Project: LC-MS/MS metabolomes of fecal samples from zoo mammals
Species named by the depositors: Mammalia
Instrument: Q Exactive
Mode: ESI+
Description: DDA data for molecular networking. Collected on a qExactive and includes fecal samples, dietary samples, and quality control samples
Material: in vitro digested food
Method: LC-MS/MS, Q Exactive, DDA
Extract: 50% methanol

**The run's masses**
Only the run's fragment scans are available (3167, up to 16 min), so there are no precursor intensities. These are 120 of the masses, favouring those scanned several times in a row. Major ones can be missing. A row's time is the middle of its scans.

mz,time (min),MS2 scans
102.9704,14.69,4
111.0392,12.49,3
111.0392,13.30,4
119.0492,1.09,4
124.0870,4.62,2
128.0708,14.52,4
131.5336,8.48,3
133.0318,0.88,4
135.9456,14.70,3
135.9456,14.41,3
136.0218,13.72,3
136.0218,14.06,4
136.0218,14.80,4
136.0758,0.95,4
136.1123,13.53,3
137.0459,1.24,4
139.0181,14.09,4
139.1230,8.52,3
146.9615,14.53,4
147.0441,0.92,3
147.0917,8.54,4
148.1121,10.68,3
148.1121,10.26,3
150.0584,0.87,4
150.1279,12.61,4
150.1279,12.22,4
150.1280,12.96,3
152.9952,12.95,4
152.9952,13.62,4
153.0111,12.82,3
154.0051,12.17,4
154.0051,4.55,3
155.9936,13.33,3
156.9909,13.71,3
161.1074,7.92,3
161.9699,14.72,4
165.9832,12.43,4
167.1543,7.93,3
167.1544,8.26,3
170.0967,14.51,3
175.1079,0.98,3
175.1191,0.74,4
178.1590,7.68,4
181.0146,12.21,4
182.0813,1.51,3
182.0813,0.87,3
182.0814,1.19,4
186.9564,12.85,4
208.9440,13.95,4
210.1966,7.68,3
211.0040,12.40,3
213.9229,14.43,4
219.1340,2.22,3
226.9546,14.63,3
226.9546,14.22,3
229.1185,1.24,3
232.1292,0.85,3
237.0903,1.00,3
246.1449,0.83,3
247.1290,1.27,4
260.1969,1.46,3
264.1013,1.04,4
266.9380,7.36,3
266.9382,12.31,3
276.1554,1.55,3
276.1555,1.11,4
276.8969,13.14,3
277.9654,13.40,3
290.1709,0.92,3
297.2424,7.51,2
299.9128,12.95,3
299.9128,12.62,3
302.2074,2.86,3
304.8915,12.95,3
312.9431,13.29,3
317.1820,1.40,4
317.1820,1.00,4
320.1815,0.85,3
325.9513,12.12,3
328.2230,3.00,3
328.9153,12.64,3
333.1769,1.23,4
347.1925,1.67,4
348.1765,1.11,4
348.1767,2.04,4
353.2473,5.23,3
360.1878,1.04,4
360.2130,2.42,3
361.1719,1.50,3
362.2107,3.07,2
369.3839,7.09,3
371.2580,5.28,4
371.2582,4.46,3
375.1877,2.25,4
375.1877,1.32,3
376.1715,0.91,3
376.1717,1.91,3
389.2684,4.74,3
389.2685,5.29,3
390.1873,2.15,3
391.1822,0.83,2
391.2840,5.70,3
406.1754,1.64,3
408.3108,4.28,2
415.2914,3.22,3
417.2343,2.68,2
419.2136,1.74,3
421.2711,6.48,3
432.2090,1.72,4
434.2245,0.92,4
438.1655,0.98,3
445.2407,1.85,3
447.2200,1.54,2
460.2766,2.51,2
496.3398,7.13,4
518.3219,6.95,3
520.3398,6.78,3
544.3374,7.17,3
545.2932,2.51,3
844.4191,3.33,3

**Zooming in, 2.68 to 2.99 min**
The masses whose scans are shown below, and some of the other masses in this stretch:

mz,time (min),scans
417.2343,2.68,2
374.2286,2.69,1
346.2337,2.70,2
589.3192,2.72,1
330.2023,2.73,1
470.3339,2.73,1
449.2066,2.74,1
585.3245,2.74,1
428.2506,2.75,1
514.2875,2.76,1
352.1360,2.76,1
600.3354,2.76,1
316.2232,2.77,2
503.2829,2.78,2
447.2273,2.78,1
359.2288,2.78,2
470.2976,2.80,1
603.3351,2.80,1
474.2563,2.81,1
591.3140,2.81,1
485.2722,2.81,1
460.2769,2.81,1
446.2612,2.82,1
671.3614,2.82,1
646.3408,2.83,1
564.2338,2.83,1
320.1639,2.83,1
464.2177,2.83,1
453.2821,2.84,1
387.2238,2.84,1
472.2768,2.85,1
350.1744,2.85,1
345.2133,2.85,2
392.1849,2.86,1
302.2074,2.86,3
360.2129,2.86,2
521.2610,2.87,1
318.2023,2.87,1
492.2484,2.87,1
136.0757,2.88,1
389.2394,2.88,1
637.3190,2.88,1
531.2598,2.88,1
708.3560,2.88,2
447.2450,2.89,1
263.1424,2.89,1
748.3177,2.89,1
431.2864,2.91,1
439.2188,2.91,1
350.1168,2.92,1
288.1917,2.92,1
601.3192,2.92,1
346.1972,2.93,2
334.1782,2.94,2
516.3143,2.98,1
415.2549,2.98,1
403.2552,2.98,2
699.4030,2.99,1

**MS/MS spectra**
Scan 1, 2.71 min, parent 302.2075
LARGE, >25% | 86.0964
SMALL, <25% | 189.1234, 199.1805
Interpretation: Likely formula C14H27N3O4 ([M+H]+, ion C14H28N3O4+). Confidence 0.95.
Fragment ions:
- m/z 199.1805 C11H23N2O+
- m/z 189.1234 C8H17N2O3+
- m/z 86.0964 C5H12N+

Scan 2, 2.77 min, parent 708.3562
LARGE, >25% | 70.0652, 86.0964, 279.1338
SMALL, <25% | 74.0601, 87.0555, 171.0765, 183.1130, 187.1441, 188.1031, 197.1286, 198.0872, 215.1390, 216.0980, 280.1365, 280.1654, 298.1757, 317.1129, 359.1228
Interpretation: Composition C32H50N7O11+; not identified further. This ion alone may not settle the call. Confidence 0.90.
Fragment ions:
- m/z 359.1228 C18H19N2O6+
- m/z 317.1129 C16H17N2O5+
- m/z 298.1757 C14H24N3O4+
- m/z 280.1654 C14H22N3O3+
- m/z 279.1338 C14H19N2O4+
- m/z 216.0980 C8H14N3O4+
- m/z 215.1390 C10H19N2O3+
- m/z 198.0872 C8H12N3O3+
- m/z 197.1286 C10H17N2O2+
- m/z 188.1031 C7H14N3O3+
- m/z 187.1441 C9H19N2O2+
- m/z 183.1130 C9H15N2O2+
- m/z 171.0765 C7H11N2O3+
- m/z 87.0555 C3H7N2O+
- m/z 86.0964 C5H12N+
- m/z 74.0601 C3H8NO+
- m/z 70.0652 C4H8N+

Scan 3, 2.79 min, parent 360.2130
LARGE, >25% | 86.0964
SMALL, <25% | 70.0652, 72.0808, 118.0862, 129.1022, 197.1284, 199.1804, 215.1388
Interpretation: Likely formula C16H29N3O6 ([M+H]+, ion C16H30N3O6+). Confidence 0.94.
Fragment ions:
- m/z 215.1388 C10H19N2O3+
- m/z 199.1804 C11H23N2O+
- m/z 197.1284 C10H17N2O2+
- m/z 129.1022 C6H13N2O+
- m/z 118.0862 C5H12NO2+
- m/z 86.0964 C5H12N+
- m/z 72.0808 C4H10N+
- m/z 70.0652 C4H8N+
Possible structures for C16H29N3O6 [M+H]+ (probability):
- 0.11 Ile-Ile-Asp, CCC(C)C(N)C(=O)NC(C(=O)NC(CC(=O)O)C(=O)O)C(C)CC
- 0.09 Ile-Leu-Asp, CCC(C)C(N)C(=O)NC(CC(C)C)C(=O)NC(CC(=O)O)C(=O)O
- 0.08 Leu-Ile-Asp, CCC(C)C(NC(=O)C(N)CC(C)C)C(=O)NC(CC(=O)O)C(=O)O
- 0.06 Leu-Leu-Asp, CC(C)CC(N)C(=O)NC(CC(C)C)C(=O)NC(CC(=O)O)C(=O)O
- 0.66 none of these

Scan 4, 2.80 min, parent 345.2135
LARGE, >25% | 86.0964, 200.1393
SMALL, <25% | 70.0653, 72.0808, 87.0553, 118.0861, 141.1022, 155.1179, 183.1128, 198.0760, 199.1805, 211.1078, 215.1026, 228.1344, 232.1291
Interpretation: [M+H]+ of C15H28N4O5; a weak lead is Asn-Ile-Val, CCC(C)C(NC(=O)C(N)CC(N)=O)C(=O)NC(C(=O)O)C(C)C or something close to it. Confidence 0.52.
Fragment ions:
- m/z 232.1291 C9H18N3O4+
- m/z 228.1344 C10H18N3O3+
- m/z 215.1026 C9H15N2O4+
- m/z 211.1078 C10H15N2O3+
- m/z 200.1393 C9H18N3O2+
- m/z 199.1805 C11H23N2O+
- m/z 198.0760 C9H12NO4+
- m/z 183.1128 C9H15N2O2+
- m/z 155.1179 C8H15N2O+
- m/z 141.1022 C7H13N2O+
- m/z 118.0861 C5H12NO2+
- m/z 87.0553 C3H7N2O+
- m/z 86.0964 C5H12N+
- m/z 72.0808 C4H10N+
- m/z 70.0653 C4H8N+
Possible structures for C15H28N4O5 [M+H]+ (probability):
- 0.29 Asn-Ile-Val, CCC(C)C(NC(=O)C(N)CC(N)=O)C(=O)NC(C(=O)O)C(C)C
- 0.07 Asn-Leu-Val, CC(C)CC(NC(=O)C(N)CC(N)=O)C(=O)NC(C(=O)O)C(C)C
- 0.64 none of these

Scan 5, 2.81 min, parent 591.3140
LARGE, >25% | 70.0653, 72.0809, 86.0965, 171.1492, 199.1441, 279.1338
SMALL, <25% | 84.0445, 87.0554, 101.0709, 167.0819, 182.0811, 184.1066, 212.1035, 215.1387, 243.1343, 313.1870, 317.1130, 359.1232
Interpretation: Tentative composition C28H43N6O8+. Confidence 0.66.
Fragment ions:
- m/z 359.1232 C18H19N2O6+
- m/z 317.1130 C16H17N2O5+
- m/z 313.1870 C14H25N4O4+
- m/z 279.1338 C14H19N2O4+
- m/z 215.1387 C10H19N2O3+
- m/z 212.1035 C9H14N3O3+
- m/z 199.1441 C10H19N2O2+
- m/z 182.0811 C9H12NO3+
- m/z 171.1492 C9H19N2O+
- m/z 167.0819 C8H11N2O2+
- m/z 101.0709 C4H9N2O+
- m/z 87.0554 C3H7N2O+
- m/z 86.0965 C5H12N+
- m/z 84.0445 C4H6NO+
- m/z 72.0809 C4H10N+
- m/z 70.0653 C4H8N+

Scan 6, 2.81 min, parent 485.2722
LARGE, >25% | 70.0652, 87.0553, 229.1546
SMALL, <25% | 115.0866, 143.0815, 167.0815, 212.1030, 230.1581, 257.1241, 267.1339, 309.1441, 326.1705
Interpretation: Likely formula C21H36N6O7 ([M+H]+, ion C21H37N6O7+). Confidence 0.75.
Fragment ions:
- m/z 326.1705 C15H24N3O5+
- m/z 309.1441 C15H21N2O5+
- m/z 267.1339 C13H19N2O4+
- m/z 257.1241 C10H17N4O4+
- m/z 229.1546 C11H21N2O3+
- m/z 212.1030 C9H14N3O3+
- m/z 167.0815 C8H11N2O2+
- m/z 143.0815 C6H11N2O2+
- m/z 115.0866 C5H11N2O+
- m/z 87.0553 C3H7N2O+
- m/z 70.0652 C4H8N+

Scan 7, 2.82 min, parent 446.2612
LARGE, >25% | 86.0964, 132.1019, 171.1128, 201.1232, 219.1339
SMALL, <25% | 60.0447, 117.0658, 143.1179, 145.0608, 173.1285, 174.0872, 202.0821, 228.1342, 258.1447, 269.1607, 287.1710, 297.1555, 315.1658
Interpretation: Likely formula C19H35N5O7 ([M+H]+, ion C19H36N5O7+). Confidence 0.98. Likely class: Polypeptides.
Fragment ions:
- m/z 315.1658 C13H23N4O5+
- m/z 297.1555 C13H21N4O4+
- m/z 287.1710 C12H23N4O4+
- m/z 269.1607 C12H21N4O3+
- m/z 258.1447 C11H20N3O4+
- m/z 228.1342 C10H18N3O3+
- m/z 219.1339 C9H19N2O4+
- m/z 202.0821 C7H12N3O4+
- m/z 201.1232 C9H17N2O3+
- m/z 174.0872 C6H12N3O3+
- m/z 173.1285 C8H17N2O2+
- m/z 171.1128 C8H15N2O2+
- m/z 145.0608 C5H9N2O3+
- m/z 143.1179 C7H15N2O+
- m/z 132.1019 C6H14NO2+
- m/z 117.0658 C4H9N2O2+
- m/z 86.0964 C5H12N+
- m/z 60.0447 C2H6NO+

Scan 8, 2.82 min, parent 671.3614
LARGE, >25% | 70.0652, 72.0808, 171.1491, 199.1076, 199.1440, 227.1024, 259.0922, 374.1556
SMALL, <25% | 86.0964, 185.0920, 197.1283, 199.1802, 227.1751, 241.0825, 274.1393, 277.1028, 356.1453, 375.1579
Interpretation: Low-mass fragments fit 171.1491 C9H19N2O+, 86.0964 C5H12N+, 72.0808 C4H10N+, 70.0652 C4H8N+. Commonly read as 70.0652 (proline immonium), though other structures fit. Tentative formulas, best first: C30H51N6O11+ 0.22.

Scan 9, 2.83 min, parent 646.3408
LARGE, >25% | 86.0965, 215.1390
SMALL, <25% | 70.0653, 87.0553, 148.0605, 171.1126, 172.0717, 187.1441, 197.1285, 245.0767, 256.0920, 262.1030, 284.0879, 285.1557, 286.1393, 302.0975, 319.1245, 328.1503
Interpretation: Low-mass fragments fit 172.0717 C6H10N3O3+, 171.1126 C8H15N2O2+, 148.0605 C5H10NO4+, 87.0553 C3H7N2O+, 86.0965 C5H12N+, 70.0653 C4H8N+. Commonly read as 86.0965 (leucine or isoleucine immonium), though other structures fit. Tentative formulas, best first: C27H48N7O11+ 0.26.

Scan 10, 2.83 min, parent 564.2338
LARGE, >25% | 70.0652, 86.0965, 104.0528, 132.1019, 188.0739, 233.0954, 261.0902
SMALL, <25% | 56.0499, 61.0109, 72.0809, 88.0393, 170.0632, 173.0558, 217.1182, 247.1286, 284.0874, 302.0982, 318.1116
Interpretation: Low-mass fragments fit 173.0558 C6H9N2O4+, 132.1019 C6H14NO2+, 88.0393 C3H6NO2+, 86.0965 C5H12N+, 72.0809 C4H10N+, 70.0652 C4H8N+, 56.0499 C3H6N+. Commonly read as 86.0965 (leucine or isoleucine immonium), 70.0652 (proline immonium), though other structures fit.

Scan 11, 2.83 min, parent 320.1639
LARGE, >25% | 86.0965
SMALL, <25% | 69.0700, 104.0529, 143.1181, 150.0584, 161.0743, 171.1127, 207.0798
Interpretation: Likely formula C13H25N3O4S ([M+H]+, ion C13H26N3O4S+). Confidence 1.00.
Fragment ions:
- m/z 207.0798 C7H15N2O3S+
- m/z 171.1127 C8H15N2O2+
- m/z 161.0743 C6H13N2OS+
- m/z 150.0584 C5H12NO2S+
- m/z 143.1181 C7H15N2O+
- m/z 104.0529 C4H10NS+
- m/z 86.0965 C5H12N+
- m/z 69.0700 C5H9+
Possible structures for C13H25N3O4S [M+H]+ (probability):
- 0.49 Ile-Gly-Met, CCC(C)C(N)C(=O)NCC(=O)NC(CCSC)C(=O)O
- 0.51 none of these

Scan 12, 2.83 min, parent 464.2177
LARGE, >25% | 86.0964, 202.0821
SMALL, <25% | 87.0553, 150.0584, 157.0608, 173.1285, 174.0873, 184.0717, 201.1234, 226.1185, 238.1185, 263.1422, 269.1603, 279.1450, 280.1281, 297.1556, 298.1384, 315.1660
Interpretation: Likely formula C18H33N5O7S ([M+H]+, ion C18H34N5O7S+). Confidence 0.84.
Fragment ions:
- m/z 315.1660 C13H23N4O5+
- m/z 297.1556 C13H21N4O4+
- m/z 279.1450 C13H19N4O3+
- m/z 263.1422 C11H23N2O3S+
- m/z 238.1185 C11H16N3O3+
- m/z 226.1185 C10H16N3O3+
- m/z 202.0821 C7H12N3O4+
- m/z 201.1234 C9H17N2O3+
- m/z 184.0717 C7H10N3O3+
- m/z 174.0873 C6H12N3O3+
- m/z 173.1285 C8H17N2O2+
- m/z 157.0608 C6H9N2O3+
- m/z 150.0584 C5H12NO2S+
- m/z 87.0553 C3H7N2O+
- m/z 86.0964 C5H12N+
Possible structures for C18H33N5O7S [M+H]+ (probability):
- 0.10 CCC(C)C(NC(=O)C(CO)NC(=O)C(N)CC(N)=O)C(=O)NC(CCSC)C(=O)O (in silico)
- 0.06 CSCCC(NC(=O)C(CC(C)C)NC(=O)C(CO)NC(=O)C(N)CC(N)=O)C(=O)O (in silico)
- 0.84 none of these

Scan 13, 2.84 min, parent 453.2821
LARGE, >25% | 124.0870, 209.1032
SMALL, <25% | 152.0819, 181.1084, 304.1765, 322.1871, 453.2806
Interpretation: Likely formula C21H36N6O5 ([M+H]+, ion C21H37N6O5+). Confidence 0.95. Likely class: Polypeptides.
Fragment ions:
- m/z 453.2806 C21H37N6O5+ precursor
- m/z 322.1871 C15H24N5O3+
- m/z 304.1765 C15H22N5O2+
- m/z 209.1032 C9H13N4O2+
- m/z 181.1084 C8H13N4O+
- m/z 152.0819 C7H10N3O+
- m/z 124.0870 C6H10N3+

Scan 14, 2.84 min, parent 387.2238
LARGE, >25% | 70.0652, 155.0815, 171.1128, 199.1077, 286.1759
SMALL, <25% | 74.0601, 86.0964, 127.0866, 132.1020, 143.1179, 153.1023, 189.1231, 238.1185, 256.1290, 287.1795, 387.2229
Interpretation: Likely formula C17H30N4O6 ([M+H]+, ion C17H31N4O6+). Confidence 0.94.
Fragment ions:
- m/z 387.2229 C17H31N4O6+ precursor
- m/z 286.1759 C13H24N3O4+
- m/z 256.1290 C11H18N3O4+
- m/z 238.1185 C11H16N3O3+
- m/z 199.1077 C9H15N2O3+
- m/z 189.1231 C8H17N2O3+
- m/z 171.1128 C8H15N2O2+
- m/z 155.0815 C7H11N2O2+
- m/z 153.1023 C8H13N2O+
- m/z 143.1179 C7H15N2O+
- m/z 132.1020 C6H14NO2+
- m/z 127.0866 C6H11N2O+
- m/z 86.0964 C5H12N+
- m/z 74.0601 C3H8NO+
- m/z 70.0652 C4H8N+
Possible structures for C17H30N4O6 [M+H]+ (probability):
- 0.20 CC(NC(=O)C1CCCN1C(=O)C(N)C(C)O)C(=O)NC(C(=O)O)C(C)C (in silico)
- 0.80 none of these

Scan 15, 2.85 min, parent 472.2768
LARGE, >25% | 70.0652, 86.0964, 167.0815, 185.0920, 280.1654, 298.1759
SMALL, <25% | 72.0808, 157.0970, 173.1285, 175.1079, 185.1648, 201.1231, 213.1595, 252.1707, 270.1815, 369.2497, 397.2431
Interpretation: Likely formula C21H37N5O7 ([M+H]+, ion C21H38N5O7+). Confidence 0.98. Likely class: Polypeptides.
Fragment ions:
- m/z 369.2497 C18H33N4O4+
- m/z 298.1759 C14H24N3O4+
- m/z 280.1654 C14H22N3O3+
- m/z 270.1815 C13H24N3O3+
- m/z 252.1707 C13H22N3O2+
- m/z 213.1595 C11H21N2O2+
- m/z 201.1231 C9H17N2O3+
- m/z 185.1648 C10H21N2O+
- m/z 185.0920 C8H13N2O3+
- m/z 175.1079 C7H15N2O3+
- m/z 173.1285 C8H17N2O2+
- m/z 167.0815 C8H11N2O2+
- m/z 157.0970 C7H13N2O2+
- m/z 86.0964 C5H12N+
- m/z 72.0808 C4H10N+
- m/z 70.0652 C4H8N+
Possible structures for C21H37N5O7 [M+H]+ (probability):
- 0.10 CCC(C)C(NC(=O)C(CO)NC(=O)C1CCCN1)C(=O)NC(C(=O)NCC(=O)O)C(C)C (in silico)
- 0.03 CC(C)CC(NC(=O)C(CO)NC(=O)C1CCCN1)C(=O)NC(C(=O)NCC(=O)O)C(C)C (in silico)
- 0.87 none of these

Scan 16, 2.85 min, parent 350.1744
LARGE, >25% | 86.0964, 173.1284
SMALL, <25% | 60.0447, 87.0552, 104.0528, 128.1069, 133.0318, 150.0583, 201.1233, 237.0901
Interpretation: Likely formula C14H27N3O5S ([M+H]+, ion C14H28N3O5S+). Confidence 0.99. Likely class: Carboxylic acids and derivatives.
Fragment ions:
- m/z 237.0901 C8H17N2O4S+
- m/z 201.1233 C9H17N2O3+
- m/z 173.1284 C8H17N2O2+
- m/z 150.0583 C5H12NO2S+
- m/z 133.0318 C5H9O2S+
- m/z 128.1069 C7H14NO+
- m/z 104.0528 C4H10NS+
- m/z 87.0552 C3H7N2O+
- m/z 86.0964 C5H12N+
- m/z 60.0447 C2H6NO+
Possible structures for C14H27N3O5S [M+H]+ (probability):
- 0.11 Ser-Ile-Met, CCC(C)C(NC(=O)C(N)CO)C(=O)NC(CCSC)C(=O)O
- 0.06 Ser-Leu-Met, CSCCC(NC(=O)C(CC(C)C)NC(=O)C(N)CO)C(=O)O
- 0.83 none of these

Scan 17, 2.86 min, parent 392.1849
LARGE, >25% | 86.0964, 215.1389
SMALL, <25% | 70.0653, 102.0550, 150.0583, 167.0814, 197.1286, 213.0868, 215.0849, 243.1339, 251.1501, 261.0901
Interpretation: [M+H]+ of C16H29N3O6S; a weak lead is Ile-Met-Glu, CCC(C)C(N)C(=O)NC(CCSC)C(=O)NC(CCC(=O)O)C(=O)O or something close to it. Confidence 0.51. Likely class: Polypeptides.
Fragment ions:
- m/z 261.0901 C10H17N2O4S+
- m/z 243.1339 C11H19N2O4+
- m/z 215.1389 C10H19N2O3+
- m/z 215.0849 C9H15N2O2S+
- m/z 213.0868 C9H13N2O4+
- m/z 197.1286 C10H17N2O2+
- m/z 167.0814 C8H11N2O2+
- m/z 150.0583 C5H12NO2S+
- m/z 102.0550 C4H8NO2+
- m/z 86.0964 C5H12N+
- m/z 70.0653 C4H8N+

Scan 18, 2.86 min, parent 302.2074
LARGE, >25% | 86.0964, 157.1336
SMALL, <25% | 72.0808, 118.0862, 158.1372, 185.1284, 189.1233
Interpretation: [M+H]+ of C14H27N3O4; a weak lead is Ala-Ile-Val, CCC(C)C(NC(=O)C(C)N)C(=O)NC(C(=O)O)C(C)C or something close to it. Confidence 0.59.
Fragment ions:
- m/z 189.1233 C8H17N2O3+
- m/z 185.1284 C9H17N2O2+
- m/z 157.1336 C8H17N2O+
- m/z 118.0862 C5H12NO2+
- m/z 86.0964 C5H12N+
- m/z 72.0808 C4H10N+

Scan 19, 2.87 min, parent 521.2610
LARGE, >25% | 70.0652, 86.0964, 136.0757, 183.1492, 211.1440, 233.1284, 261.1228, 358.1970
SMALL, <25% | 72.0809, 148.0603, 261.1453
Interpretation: Likely formula C25H36N4O8 ([M+H]+, ion C25H37N4O8+). Confidence 0.89.
Fragment ions:
- m/z 358.1970 C16H28N3O6+
- m/z 261.1453 C11H21N2O5+
- m/z 261.1228 C14H17N2O3+
- m/z 233.1284 C13H17N2O2+
- m/z 211.1440 C11H19N2O2+
- m/z 183.1492 C10H19N2O+
- m/z 148.0603 C5H10NO4+
- m/z 136.0757 C8H10NO+
- m/z 86.0964 C5H12N+
- m/z 72.0809 C4H10N+
- m/z 70.0652 C4H8N+
Possible structures for C25H36N4O8 [M+H]+ (probability):
- 0.15 CCC(C)C(NC(=O)C1CCCN1C(=O)C(N)Cc1ccc(O)cc1)C(=O)NC(CCC(=O)O)C(=O)O (in silico)
- 0.05 CC(C)CC(NC(=O)C1CCCN1C(=O)C(N)Cc1ccc(O)cc1)C(=O)NC(CCC(=O)O)C(=O)O (in silico)
- 0.80 none of these

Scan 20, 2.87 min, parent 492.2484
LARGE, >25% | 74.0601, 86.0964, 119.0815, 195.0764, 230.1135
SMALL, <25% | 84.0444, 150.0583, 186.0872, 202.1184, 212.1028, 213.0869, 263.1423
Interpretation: Composition C20H38N5O7S+; not identified further. Confidence 1.00.
Fragment ions:
- m/z 230.1135 C9H16N3O4+
- m/z 213.0869 C9H13N2O4+
- m/z 212.1028 C9H14N3O3+
- m/z 202.1184 C8H16N3O3+
- m/z 195.0764 C9H11N2O3+
- m/z 186.0872 C7H12N3O3+
- m/z 150.0583 C5H12NO2S+
- m/z 119.0815 C4H11N2O2+
- m/z 86.0964 C5H12N+
- m/z 84.0444 C4H6NO+
- m/z 74.0601 C3H8NO+

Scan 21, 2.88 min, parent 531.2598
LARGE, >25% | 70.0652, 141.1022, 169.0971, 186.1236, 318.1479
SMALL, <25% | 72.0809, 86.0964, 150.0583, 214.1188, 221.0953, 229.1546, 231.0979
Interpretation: Tentative composition C22H39N6O7S+. Confidence 0.70.
Fragment ions:
- m/z 229.1546 C11H21N2O3+
- m/z 214.1188 C9H16N3O3+
- m/z 186.1236 C8H16N3O2+
- m/z 169.0971 C8H13N2O2+
- m/z 150.0583 C5H12NO2S+
- m/z 141.1022 C7H13N2O+
- m/z 86.0964 C5H12N+
- m/z 72.0809 C4H10N+
- m/z 70.0652 C4H8N+
Possible structures for C22H38N6O7S [M+H]+ (probability):
- 0.17 CSCCC(NC(=O)C(C)NC(=O)C1CCCN1C(=O)C(NC(=O)C(N)CC(N)=O)C(C)C)C(=O)O (in silico)
- 0.83 none of these

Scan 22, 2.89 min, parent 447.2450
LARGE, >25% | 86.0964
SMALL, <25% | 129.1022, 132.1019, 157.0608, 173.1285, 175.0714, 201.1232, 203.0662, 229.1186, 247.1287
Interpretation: Likely formula C19H34N4O8 ([M+H]+, ion C19H35N4O8+). Confidence 0.88. Likely class: Polypeptides.
Fragment ions:
- m/z 247.1287 C10H19N2O5+
- m/z 229.1186 C10H17N2O4+
- m/z 203.0662 C7H11N2O5+
- m/z 201.1232 C9H17N2O3+
- m/z 175.0714 C6H11N2O4+
- m/z 173.1285 C8H17N2O2+
- m/z 157.0608 C6H9N2O3+
- m/z 132.1019 C6H14NO2+
- m/z 129.1022 C6H13N2O+
- m/z 86.0964 C5H12N+
Possible structures for C19H34N4O8 [M+H]+ (probability):
- 0.08 CCC(C)C(NC(=O)C(CO)NC(=O)C(CC(=O)O)NC(=O)C(N)CC(C)C)C(=O)O (in silico)
- 0.04 CC(C)CC(N)C(=O)NC(CC(=O)O)C(=O)NC(CO)C(=O)NC(CC(C)C)C(=O)O (in silico)
- 0.88 none of these

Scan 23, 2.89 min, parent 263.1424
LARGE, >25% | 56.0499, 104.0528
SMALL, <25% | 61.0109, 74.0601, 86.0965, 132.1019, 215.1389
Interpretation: Likely formula C11H22N2O3S ([M+H]+, ion C11H23N2O3S+). Confidence 1.00. Likely class: Carboxylic acids and derivatives.
Fragment ions:
- m/z 215.1389 C10H19N2O3+
- m/z 132.1019 C6H14NO2+
- m/z 104.0528 C4H10NS+
- m/z 86.0965 C5H12N+
- m/z 74.0601 C3H8NO+
- m/z 61.0109 C2H5S+
- m/z 56.0499 C3H6N+
Possible structures for C11H22N2O3S [M+H]+ (probability):
- 0.42 methionylisoleucine, CCC(C)C(NC(=O)C(N)CCSC)C(=O)O
- 0.17 Met-Leu, CSCCC(N)C(=O)NC(CC(C)C)C(=O)O
- 0.41 none of these

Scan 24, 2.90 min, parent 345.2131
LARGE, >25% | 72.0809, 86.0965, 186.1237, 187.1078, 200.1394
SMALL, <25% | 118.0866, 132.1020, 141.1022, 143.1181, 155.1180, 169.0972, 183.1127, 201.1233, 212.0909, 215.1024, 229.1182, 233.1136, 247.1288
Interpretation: Likely formula C15H28N4O5 ([M+H]+, ion C15H29N4O5+). Confidence 0.96.
Fragment ions:
- m/z 247.1288 C10H19N2O5+
- m/z 233.1136 C9H17N2O5+
- m/z 229.1182 C10H17N2O4+
- m/z 215.1024 C9H15N2O4+
- m/z 212.0909 C10H14NO4+
- m/z 201.1233 C9H17N2O3+
- m/z 200.1394 C9H18N3O2+
- m/z 187.1078 C8H15N2O3+
- m/z 186.1237 C8H16N3O2+
- m/z 183.1127 C9H15N2O2+
- m/z 169.0972 C8H13N2O2+
- m/z 155.1180 C8H15N2O+
- m/z 143.1181 C7H15N2O+
- m/z 141.1022 C7H13N2O+
- m/z 132.1020 C6H14NO2+
- m/z 118.0866 C5H12NO2+
- m/z 86.0965 C5H12N+
- m/z 72.0809 C4H10N+

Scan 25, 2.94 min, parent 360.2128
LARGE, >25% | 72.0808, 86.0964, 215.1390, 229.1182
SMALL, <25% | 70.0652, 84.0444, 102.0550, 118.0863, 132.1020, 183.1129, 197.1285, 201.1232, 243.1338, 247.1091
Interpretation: Likely formula C16H29N3O6 ([M+H]+, ion C16H30N3O6+). Confidence 0.99.
Fragment ions:
- m/z 243.1338 C11H19N2O4+
- m/z 229.1182 C10H17N2O4+
- m/z 215.1390 C10H19N2O3+
- m/z 201.1232 C9H17N2O3+
- m/z 197.1285 C10H17N2O2+
- m/z 183.1129 C9H15N2O2+
- m/z 132.1020 C6H14NO2+
- m/z 118.0863 C5H12NO2+
- m/z 102.0550 C4H8NO2+
- m/z 86.0964 C5H12N+
- m/z 84.0444 C4H6NO+
- m/z 72.0808 C4H10N+
- m/z 70.0652 C4H8N+
Possible structures for C16H29N3O6 [M+H]+ (probability):
- 0.43 Ile-Glu-Val, CCC(C)C(N)C(=O)NC(CCC(=O)O)C(=O)NC(C(=O)O)C(C)C
- 0.09 Leu-Glu-Val, CC(C)CC(N)C(=O)NC(CCC(=O)O)C(=O)NC(C(=O)O)C(C)C
- 0.48 none of these

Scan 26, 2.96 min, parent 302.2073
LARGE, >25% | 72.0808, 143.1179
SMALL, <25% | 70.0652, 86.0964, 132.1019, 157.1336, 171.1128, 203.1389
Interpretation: Likely formula C14H27N3O4 ([M+H]+, ion C14H28N3O4+). Confidence 1.00.
Fragment ions:
- m/z 203.1389 C9H19N2O3+
- m/z 171.1128 C8H15N2O2+
- m/z 157.1336 C8H17N2O+
- m/z 143.1179 C7H15N2O+
- m/z 132.1019 C6H14NO2+
- m/z 86.0964 C5H12N+
- m/z 72.0808 C4H10N+
- m/z 70.0652 C4H8N+
Possible structures for C14H27N3O4 [M+H]+ (probability):
- 0.18 Ala-Val-Ile, CCC(C)C(NC(=O)C(NC(=O)C(C)N)C(C)C)C(=O)O
- 0.12 Ala-Val-Leu, CC(C)CC(NC(=O)C(NC(=O)C(C)N)C(C)C)C(=O)O
- 0.70 none of these

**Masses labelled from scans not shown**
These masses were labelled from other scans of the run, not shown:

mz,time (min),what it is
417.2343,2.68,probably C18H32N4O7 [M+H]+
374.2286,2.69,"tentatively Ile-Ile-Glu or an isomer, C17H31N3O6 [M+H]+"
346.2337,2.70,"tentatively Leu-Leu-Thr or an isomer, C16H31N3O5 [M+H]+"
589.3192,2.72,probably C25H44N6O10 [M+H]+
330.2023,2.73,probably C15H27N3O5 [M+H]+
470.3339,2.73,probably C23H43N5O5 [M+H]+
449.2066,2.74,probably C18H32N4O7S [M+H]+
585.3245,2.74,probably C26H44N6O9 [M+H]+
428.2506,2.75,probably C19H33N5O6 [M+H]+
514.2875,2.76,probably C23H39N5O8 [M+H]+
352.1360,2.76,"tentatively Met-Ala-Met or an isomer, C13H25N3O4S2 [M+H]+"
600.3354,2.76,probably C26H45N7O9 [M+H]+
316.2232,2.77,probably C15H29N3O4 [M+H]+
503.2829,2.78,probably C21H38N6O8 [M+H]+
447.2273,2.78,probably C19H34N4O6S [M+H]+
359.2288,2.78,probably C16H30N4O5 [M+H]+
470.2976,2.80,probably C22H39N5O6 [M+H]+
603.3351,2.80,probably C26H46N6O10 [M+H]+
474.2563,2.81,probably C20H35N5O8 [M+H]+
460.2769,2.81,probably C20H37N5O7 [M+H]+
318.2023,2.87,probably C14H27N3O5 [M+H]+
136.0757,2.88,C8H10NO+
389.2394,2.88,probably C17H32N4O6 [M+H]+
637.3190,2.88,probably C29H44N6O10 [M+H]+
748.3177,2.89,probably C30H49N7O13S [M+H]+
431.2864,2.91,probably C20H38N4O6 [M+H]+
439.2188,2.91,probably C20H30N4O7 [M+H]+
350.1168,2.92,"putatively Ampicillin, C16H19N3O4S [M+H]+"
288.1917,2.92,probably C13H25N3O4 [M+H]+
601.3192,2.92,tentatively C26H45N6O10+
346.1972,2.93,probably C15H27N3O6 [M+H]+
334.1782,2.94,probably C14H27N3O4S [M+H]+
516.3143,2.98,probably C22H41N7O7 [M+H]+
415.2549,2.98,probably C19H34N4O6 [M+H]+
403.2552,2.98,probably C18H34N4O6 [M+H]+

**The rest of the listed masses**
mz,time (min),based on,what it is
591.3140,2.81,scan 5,tentatively C28H43N6O8+
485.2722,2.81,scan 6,probably C21H36N6O7 [M+H]+
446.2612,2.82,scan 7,probably C19H35N5O7 [M+H]+
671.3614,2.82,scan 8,unknown
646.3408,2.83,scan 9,unknown
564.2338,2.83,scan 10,unknown
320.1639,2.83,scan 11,probably C13H25N3O4S [M+H]+
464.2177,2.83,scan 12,probably C18H33N5O7S [M+H]+
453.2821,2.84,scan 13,probably C21H36N6O5 [M+H]+
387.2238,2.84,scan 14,probably C17H30N4O6 [M+H]+
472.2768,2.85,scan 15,probably C21H37N5O7 [M+H]+
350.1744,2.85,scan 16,probably C14H27N3O5S [M+H]+
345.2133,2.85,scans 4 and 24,"tentatively Asn-Ile-Val or an isomer, C15H28N4O5 [M+H]+"
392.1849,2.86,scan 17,"tentatively Ile-Met-Glu or an isomer, C16H29N3O6S [M+H]+"
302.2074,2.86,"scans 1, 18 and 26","tentatively Ala-Ile-Val or an isomer, C14H27N3O4 [M+H]+"
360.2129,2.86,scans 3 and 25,probably C16H29N3O6 [M+H]+
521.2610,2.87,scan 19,probably C25H36N4O8 [M+H]+
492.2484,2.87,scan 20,C20H38N5O7S+
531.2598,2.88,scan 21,tentatively C22H39N6O7S+
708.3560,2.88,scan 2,probably C32H50N7O11+
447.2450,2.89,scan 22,probably C19H34N4O8 [M+H]+
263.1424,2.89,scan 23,probably C11H22N2O3S [M+H]+
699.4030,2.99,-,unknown